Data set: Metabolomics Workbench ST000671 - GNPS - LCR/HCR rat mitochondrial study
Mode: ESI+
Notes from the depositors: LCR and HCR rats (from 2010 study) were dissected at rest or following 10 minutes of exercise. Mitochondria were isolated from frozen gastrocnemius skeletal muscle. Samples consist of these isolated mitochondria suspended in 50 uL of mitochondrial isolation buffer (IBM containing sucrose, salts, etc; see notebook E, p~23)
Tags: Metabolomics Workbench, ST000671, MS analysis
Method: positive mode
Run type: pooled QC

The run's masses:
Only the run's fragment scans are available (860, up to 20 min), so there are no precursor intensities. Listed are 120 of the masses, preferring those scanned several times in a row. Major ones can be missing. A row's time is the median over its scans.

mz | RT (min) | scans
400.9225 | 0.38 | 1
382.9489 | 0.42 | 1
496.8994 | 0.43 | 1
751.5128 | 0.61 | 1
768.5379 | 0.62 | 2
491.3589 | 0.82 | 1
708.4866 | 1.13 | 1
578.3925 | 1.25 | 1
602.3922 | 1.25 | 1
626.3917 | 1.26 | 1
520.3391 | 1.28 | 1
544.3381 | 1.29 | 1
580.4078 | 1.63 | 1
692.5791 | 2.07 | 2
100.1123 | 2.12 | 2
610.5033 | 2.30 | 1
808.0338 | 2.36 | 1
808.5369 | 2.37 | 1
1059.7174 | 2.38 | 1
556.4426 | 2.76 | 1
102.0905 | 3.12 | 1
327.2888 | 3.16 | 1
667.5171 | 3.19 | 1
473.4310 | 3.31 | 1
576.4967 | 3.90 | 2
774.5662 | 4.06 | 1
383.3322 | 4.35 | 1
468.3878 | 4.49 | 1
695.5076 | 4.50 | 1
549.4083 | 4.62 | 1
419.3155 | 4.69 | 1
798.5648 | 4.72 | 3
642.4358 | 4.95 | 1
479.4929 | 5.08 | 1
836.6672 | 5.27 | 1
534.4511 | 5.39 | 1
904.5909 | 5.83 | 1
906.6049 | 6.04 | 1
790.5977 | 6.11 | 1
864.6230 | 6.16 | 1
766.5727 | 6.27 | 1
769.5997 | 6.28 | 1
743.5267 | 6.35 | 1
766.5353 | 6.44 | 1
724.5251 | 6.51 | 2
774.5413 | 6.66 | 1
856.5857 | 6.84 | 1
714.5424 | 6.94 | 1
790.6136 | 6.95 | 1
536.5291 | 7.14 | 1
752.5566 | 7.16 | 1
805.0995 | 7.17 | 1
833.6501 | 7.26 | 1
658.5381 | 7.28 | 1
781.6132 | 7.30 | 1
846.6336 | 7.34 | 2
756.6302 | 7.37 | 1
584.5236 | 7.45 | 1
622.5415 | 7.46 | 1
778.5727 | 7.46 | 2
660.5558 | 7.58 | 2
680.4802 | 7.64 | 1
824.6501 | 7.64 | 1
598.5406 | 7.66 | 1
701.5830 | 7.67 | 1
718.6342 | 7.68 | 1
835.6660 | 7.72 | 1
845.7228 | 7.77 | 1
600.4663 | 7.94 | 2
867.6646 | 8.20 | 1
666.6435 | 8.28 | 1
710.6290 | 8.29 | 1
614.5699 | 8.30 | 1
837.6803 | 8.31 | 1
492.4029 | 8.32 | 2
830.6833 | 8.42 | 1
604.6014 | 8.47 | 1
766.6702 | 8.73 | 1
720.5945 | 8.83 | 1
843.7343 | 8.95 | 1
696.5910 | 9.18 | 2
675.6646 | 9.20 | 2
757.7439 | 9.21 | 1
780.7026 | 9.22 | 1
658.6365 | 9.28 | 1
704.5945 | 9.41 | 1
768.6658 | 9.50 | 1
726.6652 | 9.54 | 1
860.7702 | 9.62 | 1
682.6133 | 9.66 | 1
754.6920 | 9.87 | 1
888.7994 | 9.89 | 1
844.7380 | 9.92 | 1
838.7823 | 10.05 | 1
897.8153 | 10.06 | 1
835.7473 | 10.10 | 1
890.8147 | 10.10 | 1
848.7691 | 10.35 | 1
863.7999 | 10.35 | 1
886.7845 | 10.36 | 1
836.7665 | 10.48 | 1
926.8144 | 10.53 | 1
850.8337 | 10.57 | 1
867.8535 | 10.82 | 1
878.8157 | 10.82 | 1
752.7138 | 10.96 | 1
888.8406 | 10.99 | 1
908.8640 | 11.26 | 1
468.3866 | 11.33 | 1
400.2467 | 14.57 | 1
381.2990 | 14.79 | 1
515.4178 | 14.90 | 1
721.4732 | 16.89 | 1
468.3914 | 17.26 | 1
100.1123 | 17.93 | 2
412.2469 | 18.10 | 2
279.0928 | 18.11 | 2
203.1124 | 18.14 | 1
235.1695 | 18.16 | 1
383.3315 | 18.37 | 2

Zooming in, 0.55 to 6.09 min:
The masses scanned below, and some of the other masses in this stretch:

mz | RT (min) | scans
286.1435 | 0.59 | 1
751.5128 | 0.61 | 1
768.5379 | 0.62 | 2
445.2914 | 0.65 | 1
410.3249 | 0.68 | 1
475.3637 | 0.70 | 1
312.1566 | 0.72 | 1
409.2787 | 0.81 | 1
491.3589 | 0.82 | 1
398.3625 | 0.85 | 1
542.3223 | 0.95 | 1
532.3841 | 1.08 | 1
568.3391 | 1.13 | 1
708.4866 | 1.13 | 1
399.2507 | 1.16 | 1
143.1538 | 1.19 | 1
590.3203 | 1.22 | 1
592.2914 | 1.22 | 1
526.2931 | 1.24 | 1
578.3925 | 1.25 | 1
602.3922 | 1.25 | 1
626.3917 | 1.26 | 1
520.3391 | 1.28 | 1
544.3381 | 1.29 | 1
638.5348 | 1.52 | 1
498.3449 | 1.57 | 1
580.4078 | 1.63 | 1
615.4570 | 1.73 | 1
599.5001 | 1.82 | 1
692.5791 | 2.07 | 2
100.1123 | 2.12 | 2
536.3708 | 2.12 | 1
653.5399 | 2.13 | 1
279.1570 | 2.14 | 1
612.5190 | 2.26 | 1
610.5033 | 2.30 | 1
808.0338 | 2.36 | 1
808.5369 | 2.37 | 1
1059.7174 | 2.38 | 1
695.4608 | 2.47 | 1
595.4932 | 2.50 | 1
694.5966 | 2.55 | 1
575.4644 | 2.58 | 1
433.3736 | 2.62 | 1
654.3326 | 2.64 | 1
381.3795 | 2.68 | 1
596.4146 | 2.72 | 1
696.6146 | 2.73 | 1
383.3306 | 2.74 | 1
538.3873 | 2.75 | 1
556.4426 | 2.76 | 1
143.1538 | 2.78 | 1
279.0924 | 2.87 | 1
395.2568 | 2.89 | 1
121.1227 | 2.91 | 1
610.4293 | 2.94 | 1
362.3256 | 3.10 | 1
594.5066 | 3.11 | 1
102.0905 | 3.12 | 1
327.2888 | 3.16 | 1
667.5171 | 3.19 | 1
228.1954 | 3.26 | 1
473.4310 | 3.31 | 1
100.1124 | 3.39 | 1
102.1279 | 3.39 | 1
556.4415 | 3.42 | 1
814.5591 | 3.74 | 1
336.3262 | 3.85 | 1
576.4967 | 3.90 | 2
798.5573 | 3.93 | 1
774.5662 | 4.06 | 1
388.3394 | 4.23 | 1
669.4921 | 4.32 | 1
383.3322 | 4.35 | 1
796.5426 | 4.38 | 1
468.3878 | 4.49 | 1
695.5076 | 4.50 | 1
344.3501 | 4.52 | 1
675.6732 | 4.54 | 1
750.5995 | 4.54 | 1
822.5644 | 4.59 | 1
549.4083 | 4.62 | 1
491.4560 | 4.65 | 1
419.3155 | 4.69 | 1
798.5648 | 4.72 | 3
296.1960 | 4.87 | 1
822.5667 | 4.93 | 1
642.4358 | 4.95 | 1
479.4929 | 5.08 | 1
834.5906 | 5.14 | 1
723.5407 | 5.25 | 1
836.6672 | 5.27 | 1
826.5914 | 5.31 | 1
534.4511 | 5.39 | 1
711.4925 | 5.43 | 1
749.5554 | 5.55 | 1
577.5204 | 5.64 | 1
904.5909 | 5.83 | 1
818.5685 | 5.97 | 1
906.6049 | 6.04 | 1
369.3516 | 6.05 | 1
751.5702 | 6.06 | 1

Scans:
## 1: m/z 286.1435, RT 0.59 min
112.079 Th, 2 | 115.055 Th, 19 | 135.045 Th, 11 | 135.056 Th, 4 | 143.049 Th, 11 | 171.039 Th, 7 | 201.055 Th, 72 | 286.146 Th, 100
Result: Putatively Piperine (C17H19NO3, [M+H]+): O=C(C=CC=Cc1ccc2c(c1)OCO2)N1CCCCC1 Stereochemistry is not determined. (Alkaloids and derivatives).
Peaks: 115.055: C9H7+; 135.045: C8H7O2+; 143.049: C10H7O+; 201.055: C12H9O3+ loss of C5H11N; 286.146: C17H20NO3+ (precursor)

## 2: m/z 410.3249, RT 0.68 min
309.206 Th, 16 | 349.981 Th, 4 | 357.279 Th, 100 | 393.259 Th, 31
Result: Composition C24H44NO4+; not identified further.
Peaks: 309.206: C18H29O4+; 357.279: C24H37O2+ loss of 2 H2O + NH3
Ranked candidates for C24H40O4 [M+NH4]+: Hyodeoxycholic acid, CC(CCC(=O)O)C1CCC2C3CC(O)C4CC(O)CCC4(C)C3CCC12C: 0.27; none of these: 0.73

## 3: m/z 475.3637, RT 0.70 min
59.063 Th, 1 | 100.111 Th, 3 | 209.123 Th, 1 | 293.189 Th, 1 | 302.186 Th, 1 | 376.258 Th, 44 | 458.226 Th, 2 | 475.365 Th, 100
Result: Formula candidates: C27H47N4O3+, score 0.46. By mass alone: 100.111 C6H14N+.

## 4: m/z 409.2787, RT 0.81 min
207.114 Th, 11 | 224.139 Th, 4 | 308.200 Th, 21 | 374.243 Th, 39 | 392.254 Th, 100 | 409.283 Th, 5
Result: Ion formula probably C21H37N4O4+.
Peaks: 308.200: C19H24N4+•; 374.243: C21H32N3O3+ loss of H2O + NH3; 392.254: C21H34N3O4+ loss of NH3; 409.283: C21H37N4O4+ (precursor)
Ranked candidates for C21H33N3O4 [M+NH4]+: CC(C)(C)C(=O)Nc1cc(NC(=O)C(C)(C)C)c(O)c(NC(=O)C(C)(C)C)c1 (in silico): 0.17; none of these: 0.83

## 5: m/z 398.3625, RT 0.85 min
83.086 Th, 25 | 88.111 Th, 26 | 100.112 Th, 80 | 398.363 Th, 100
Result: Composition C24H48NO3+; not identified further.
Peaks: 83.086: C6H11+; 100.112: C6H14N+; 398.363: C24H48NO3+ (precursor)

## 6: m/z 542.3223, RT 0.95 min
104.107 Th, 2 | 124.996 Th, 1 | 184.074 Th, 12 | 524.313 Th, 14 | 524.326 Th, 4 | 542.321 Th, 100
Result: [M+H]+ of LPC 20:5, C28H48NO7P (rule-based lipid annotation).
Peaks: 104.107: C5H14NO+; 184.074: C5H15NO4P+; 524.313: C28H47NO6P+ loss of H2O; 542.321: C28H49NO7P+ (precursor)

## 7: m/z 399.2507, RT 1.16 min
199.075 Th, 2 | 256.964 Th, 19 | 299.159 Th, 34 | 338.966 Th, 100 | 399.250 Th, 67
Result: Ion formula probably C18H40O7P+. Much of the strong signal is not assigned to this ion.

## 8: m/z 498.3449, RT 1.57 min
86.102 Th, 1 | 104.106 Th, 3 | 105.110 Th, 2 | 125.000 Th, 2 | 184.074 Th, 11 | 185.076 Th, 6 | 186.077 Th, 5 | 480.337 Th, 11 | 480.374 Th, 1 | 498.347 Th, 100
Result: Precursor loses H2O to 480.337. By mass alone: 104.106 C5H14NO+.

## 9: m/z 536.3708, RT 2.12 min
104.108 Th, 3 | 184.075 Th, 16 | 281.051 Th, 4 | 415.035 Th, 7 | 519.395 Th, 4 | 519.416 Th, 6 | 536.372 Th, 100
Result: Likely the lipid LPC 19:1 (C27H54NO7P, [M+H]+).

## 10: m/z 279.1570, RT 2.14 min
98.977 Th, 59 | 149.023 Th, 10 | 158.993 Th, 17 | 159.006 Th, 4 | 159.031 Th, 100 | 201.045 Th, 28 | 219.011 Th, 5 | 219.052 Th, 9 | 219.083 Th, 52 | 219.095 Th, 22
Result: Likely calcium adduct ion: CaC10H27N2O4+.

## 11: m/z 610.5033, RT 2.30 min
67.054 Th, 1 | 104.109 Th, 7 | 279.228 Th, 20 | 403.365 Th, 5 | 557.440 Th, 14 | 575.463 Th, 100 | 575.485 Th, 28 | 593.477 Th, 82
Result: Ion formula probably C36H68NO6+.

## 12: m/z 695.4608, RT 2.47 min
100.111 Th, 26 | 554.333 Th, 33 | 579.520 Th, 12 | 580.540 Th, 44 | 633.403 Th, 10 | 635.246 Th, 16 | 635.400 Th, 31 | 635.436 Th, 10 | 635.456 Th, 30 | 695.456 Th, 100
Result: By mass alone: 100.111 C6H14N+.

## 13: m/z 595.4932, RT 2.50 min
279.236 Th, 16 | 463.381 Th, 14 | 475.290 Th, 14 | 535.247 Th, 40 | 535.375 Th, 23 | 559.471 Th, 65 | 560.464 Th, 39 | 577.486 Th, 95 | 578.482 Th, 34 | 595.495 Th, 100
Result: Ion formula probably C36H67O6+.

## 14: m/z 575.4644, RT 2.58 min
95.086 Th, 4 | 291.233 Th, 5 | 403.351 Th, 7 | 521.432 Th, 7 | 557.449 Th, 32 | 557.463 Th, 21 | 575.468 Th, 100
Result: Precursor loses 3 H2O to 521.432. By mass alone: 95.086 C7H11+.

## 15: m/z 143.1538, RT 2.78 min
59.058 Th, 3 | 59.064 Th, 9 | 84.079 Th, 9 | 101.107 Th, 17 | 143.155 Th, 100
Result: Ion C8H19N2+, likely [M+H]+ of C8H18N2; structure open.

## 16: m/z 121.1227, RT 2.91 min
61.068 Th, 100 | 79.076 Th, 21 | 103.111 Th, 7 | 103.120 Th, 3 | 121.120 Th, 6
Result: Ion formula probably C6H17O2+. Much of the strong signal is not assigned to this ion.

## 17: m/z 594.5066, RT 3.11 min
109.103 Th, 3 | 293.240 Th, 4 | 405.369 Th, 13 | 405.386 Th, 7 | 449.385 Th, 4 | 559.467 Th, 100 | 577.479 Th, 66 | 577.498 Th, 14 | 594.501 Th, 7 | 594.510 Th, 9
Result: Formula candidates: C34H69NNaO5+, score 0.10. Precursor loses NH3 to 577.479.

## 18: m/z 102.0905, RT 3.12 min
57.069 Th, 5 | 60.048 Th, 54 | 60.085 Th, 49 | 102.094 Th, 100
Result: Ion formula probably C5H12NO+.

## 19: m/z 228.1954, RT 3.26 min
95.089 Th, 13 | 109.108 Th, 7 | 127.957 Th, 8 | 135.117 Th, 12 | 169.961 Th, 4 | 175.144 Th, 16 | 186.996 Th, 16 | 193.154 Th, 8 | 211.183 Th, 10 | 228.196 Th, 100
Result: Ion formula probably C13H26NO2+.

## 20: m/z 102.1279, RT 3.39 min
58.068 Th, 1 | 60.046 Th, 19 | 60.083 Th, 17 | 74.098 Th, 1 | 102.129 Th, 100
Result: Ion formula probably C6H16N+.

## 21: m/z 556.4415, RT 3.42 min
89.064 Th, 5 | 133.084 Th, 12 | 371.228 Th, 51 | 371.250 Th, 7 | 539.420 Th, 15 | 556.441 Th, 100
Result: Ion formula probably C28H62NO9+. The call may need more than this one scan.
Peaks: 371.228: C16H35O9+; 556.441: C28H62NO9+ (precursor)
Ranked candidates for C28H58O9 [M+NH4]+: Octaethylene glycol monododecyl ether, CCCCCCCCCCCCOCCOCCOCCOCCOCCOCCOCCOCCO: 0.45; none of these: 0.55

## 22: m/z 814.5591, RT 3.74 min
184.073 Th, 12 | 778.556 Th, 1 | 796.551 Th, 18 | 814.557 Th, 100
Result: Likely the lipid PC 36:4;O2 (C44H80NO10P, [M+H]+).
Peaks: 184.073: C5H15NO4P+; 796.551: C44H79NO9P+ loss of H2O; 814.557: C44H81NO10P+ (precursor)

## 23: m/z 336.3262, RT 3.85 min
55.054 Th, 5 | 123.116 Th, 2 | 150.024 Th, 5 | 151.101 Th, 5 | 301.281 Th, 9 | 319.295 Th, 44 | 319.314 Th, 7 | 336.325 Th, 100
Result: Ion formula probably C22H42NO+. This scan alone may not settle the call.

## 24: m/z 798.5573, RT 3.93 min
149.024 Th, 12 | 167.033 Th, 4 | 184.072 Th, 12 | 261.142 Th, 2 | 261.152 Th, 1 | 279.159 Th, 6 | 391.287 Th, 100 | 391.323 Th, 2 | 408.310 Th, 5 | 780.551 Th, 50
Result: Ion C44H81NO9P+, likely [M+H]+ of C44H80NO9P; structure open. Class: Glycerophospholipids.
Peaks: 149.024: C8H5O3+; 279.159: C16H23O4+; 408.310: C24H42NO4+; 780.551: C44H79NO8P+ loss of H2O

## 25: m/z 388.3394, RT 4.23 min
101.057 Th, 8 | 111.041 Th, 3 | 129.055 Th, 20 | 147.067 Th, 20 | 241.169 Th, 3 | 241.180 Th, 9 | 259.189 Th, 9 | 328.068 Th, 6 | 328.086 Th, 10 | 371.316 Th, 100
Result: [M+NH4]+ of C22H42O4, probably Di(2-ethylhexyl) adipate, CCCCC(CC)COC(=O)CCCCC(=O)OCC(CC)CCCC.
Peaks: 129.055: C6H9O3+; 259.189: C14H27O4+; 371.316: C22H43O4+ loss of NH3
Ranked candidates for C22H42O4 [M+NH4]+: Di(2-ethylhexyl) adipate, CCCCC(CC)COC(=O)CCCCC(=O)OCC(CC)CCCC: 0.83; Dioctyl adipate, CCCCCCCCOC(=O)CCCCC(=O)OCCCCCCCC: 0.07; none of these: 0.10

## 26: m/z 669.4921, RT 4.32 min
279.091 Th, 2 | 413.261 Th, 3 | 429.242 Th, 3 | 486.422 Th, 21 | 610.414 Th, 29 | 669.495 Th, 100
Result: Ion formula probably C35H71N2NaO6P+.

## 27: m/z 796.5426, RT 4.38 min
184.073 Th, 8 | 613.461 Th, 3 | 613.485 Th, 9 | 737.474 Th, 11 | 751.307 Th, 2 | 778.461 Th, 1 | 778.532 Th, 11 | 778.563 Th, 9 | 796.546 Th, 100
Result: Ion formula probably C44H79NO9P+.
Peaks: 184.073: C5H15NO4P+; 737.474: C41H70O9P+ loss of C3H9N; 796.546: C44H79NO9P+ (precursor)

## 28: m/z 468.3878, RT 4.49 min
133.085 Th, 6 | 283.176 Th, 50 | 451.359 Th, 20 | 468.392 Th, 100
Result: Ion C24H54NO7+, likely [M+NH4]+ of C24H50O7; structure open.
Peaks: 283.176: C12H27O7+; 468.392: C24H54NO7+ (precursor)
Ranked candidates for C24H50O7 [M+NH4]+: Hexaethylene glycol monododecyl ether, CCCCCCCCCCCCOCCOCCOCCOCCOCCOCCO: 0.46; none of these: 0.54

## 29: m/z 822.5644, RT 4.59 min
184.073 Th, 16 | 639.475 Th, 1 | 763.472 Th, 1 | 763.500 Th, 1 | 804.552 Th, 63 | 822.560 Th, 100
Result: Likely the lipid PC 38:6;O (C46H80NO9P, [M+H]+).
Peaks: 184.073: C5H15NO4P+; 804.552: C46H79NO8P+ loss of H2O; 822.560: C46H81NO9P+ (precursor)

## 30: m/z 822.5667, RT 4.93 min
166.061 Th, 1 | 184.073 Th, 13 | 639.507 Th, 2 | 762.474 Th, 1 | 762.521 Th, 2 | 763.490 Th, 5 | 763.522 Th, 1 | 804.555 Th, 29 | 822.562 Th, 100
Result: Likely the lipid PC 38:6;O (C46H80NO9P, [M+H]+).
Peaks: 184.073: C5H15NO4P+; 763.490: C43H72O9P+ loss of C3H9N; 804.555: C46H79NO8P+ loss of H2O; 822.562: C46H81NO9P+ (precursor)

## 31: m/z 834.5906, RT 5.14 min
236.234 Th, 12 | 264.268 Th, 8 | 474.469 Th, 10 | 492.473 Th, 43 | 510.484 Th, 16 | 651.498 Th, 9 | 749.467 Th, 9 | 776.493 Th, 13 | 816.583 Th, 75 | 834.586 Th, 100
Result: Precursor loses H2O to 816.583, C12H20O10 to 510.484.

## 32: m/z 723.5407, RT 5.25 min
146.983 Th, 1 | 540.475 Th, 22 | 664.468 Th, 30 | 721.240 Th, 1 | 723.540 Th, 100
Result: A weak lead: SM 34:2;O2, C39H77N2O6P, [M+Na]+.
Peaks: 664.468: C36H68NNaO6P+ loss of C3H9N; 723.540: C39H77N2NaO6P+ (precursor)

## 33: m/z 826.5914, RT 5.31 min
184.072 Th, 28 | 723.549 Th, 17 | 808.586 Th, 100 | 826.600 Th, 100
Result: Likely the lipid PC 38:4;O (C46H84NO9P, [M+H]+).
Peaks: 184.072: C5H15NO4P+; 808.586: C46H83NO8P+ loss of H2O; 826.600: C46H85NO9P+ (precursor)

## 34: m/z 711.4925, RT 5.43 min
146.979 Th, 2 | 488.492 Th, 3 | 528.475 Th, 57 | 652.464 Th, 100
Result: Ion formula probably C42H67N2O7+. Another ion of the same compound would help confirm this.

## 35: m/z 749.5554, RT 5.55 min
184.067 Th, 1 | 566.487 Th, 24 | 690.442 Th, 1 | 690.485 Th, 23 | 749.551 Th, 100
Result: Composition C41H79N2NaO6P+; not identified further.

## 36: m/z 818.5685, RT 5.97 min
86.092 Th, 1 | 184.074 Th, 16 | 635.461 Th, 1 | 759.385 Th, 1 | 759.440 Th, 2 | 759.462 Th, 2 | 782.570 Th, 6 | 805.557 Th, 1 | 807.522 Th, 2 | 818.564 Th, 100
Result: Ion formula probably C47H81NO8P+.
Peaks: 184.074: C5H15NO4P+; 635.461: C34H68O8P+; 818.564: C47H81NO8P+ (precursor)

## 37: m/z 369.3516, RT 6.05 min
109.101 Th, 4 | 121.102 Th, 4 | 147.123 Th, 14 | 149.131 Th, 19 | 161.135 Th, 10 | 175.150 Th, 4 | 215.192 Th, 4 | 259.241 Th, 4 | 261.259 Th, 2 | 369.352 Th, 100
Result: Ion formula probably C27H45+.

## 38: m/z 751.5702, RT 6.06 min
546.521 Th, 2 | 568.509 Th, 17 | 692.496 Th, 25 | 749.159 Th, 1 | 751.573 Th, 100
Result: Likely the lipid SM 36:2;O2 (C41H81N2O6P, [M+Na]+).
Peaks: 692.496: C38H72NNaO6P+ loss of C3H9N; 751.573: C41H81N2NaO6P+ (precursor)

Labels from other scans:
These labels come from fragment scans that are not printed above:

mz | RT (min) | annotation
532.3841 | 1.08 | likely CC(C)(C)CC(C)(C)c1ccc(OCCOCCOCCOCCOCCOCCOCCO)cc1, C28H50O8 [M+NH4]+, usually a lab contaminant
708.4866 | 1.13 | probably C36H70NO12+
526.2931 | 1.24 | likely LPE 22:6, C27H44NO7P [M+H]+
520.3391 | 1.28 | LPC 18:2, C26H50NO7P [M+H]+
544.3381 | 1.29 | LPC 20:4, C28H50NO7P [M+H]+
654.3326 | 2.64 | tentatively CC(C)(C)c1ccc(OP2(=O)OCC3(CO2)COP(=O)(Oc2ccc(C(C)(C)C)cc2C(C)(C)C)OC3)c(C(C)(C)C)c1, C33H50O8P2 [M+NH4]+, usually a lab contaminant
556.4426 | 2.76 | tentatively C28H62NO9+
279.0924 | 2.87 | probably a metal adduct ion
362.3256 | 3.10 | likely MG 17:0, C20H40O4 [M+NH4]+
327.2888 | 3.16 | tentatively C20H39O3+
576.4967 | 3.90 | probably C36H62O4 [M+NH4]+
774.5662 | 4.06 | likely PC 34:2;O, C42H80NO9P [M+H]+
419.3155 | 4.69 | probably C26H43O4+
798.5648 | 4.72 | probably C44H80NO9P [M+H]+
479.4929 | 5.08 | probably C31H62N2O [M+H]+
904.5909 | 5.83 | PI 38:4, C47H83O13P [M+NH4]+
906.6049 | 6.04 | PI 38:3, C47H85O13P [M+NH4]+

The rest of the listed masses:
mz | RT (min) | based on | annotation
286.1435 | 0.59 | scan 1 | putatively Piperine, C17H19NO3 [M+H]+
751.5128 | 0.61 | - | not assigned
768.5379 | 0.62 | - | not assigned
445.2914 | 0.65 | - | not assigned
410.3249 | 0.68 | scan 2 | C24H44NO4+
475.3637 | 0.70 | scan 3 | not assigned
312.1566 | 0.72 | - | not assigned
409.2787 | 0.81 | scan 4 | tentatively C21H37N4O4+
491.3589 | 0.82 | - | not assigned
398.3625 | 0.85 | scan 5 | C24H48NO3+
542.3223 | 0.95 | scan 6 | LPC 20:5, C28H48NO7P [M+H]+
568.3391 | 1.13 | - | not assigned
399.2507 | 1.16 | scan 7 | tentatively C18H40O7P+ (the spectrum may be mixed)
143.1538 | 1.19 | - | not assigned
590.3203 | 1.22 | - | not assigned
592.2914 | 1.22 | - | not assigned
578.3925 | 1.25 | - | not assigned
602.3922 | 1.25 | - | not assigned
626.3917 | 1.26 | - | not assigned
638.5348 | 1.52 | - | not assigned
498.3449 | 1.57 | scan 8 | not assigned
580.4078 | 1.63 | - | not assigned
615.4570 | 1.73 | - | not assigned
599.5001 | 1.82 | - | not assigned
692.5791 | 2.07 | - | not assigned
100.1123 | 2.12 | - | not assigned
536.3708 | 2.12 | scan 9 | likely LPC 19:1, C27H54NO7P [M+H]+
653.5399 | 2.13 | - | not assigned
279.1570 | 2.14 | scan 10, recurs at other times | probably a calcium adduct ion (perhaps background, or a peak's tail)
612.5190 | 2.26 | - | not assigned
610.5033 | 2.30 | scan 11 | tentatively C36H68NO6+
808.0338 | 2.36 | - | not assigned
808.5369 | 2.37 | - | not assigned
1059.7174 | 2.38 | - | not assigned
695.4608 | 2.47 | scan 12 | not assigned
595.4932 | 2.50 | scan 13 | tentatively C36H67O6+
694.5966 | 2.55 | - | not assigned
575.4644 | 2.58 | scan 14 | not assigned
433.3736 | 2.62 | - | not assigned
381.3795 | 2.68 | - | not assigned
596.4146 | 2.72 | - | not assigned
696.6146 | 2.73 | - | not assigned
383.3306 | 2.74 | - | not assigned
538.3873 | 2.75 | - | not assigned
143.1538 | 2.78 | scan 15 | probably C8H18N2 [M+H]+
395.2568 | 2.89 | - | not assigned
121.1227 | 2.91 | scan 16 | tentatively C6H17O2+ (the spectrum may be mixed)
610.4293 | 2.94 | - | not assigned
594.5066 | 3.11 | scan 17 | not assigned
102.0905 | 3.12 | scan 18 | tentatively C5H12NO+
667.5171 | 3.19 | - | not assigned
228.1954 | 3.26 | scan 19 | tentatively C13H26NO2+
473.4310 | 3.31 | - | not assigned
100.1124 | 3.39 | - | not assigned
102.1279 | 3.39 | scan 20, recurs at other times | tentatively C6H16N+ (perhaps background, or a peak's tail)
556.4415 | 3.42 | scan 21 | tentatively C28H62NO9+
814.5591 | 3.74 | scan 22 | likely PC 36:4;O2, C44H80NO10P [M+H]+
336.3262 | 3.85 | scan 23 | tentatively C22H42NO+
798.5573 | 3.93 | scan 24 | probably C44H80NO9P [M+H]+
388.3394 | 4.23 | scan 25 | likely Di(2-ethylhexyl) adipate, C22H42O4 [M+NH4]+, usually a lab contaminant
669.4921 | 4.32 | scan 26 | tentatively C35H71N2NaO6P+
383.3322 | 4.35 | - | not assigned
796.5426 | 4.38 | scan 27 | tentatively C44H79NO9P+
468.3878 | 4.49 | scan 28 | probably C24H50O7 [M+NH4]+
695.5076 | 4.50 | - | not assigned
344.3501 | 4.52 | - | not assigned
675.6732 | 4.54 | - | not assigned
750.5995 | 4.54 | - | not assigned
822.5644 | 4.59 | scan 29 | likely PC 38:6;O, C46H80NO9P [M+H]+
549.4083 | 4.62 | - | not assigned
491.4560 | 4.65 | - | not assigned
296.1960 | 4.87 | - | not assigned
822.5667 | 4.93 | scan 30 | likely PC 38:6;O, C46H80NO9P [M+H]+
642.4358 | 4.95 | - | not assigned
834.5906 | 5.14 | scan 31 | not assigned
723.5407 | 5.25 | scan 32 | tentatively SM 34:2;O2, C39H77N2O6P [M+Na]+
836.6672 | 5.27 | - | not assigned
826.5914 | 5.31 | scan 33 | likely PC 38:4;O, C46H84NO9P [M+H]+
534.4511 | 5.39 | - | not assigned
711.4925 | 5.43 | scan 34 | tentatively C42H67N2O7+
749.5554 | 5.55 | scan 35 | probably C41H79N2NaO6P+
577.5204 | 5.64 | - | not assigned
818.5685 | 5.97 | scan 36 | tentatively C47H81NO8P+
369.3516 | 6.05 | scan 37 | tentatively C27H45+
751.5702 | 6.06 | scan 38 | likely SM 36:2;O2, C41H81N2O6P [M+Na]+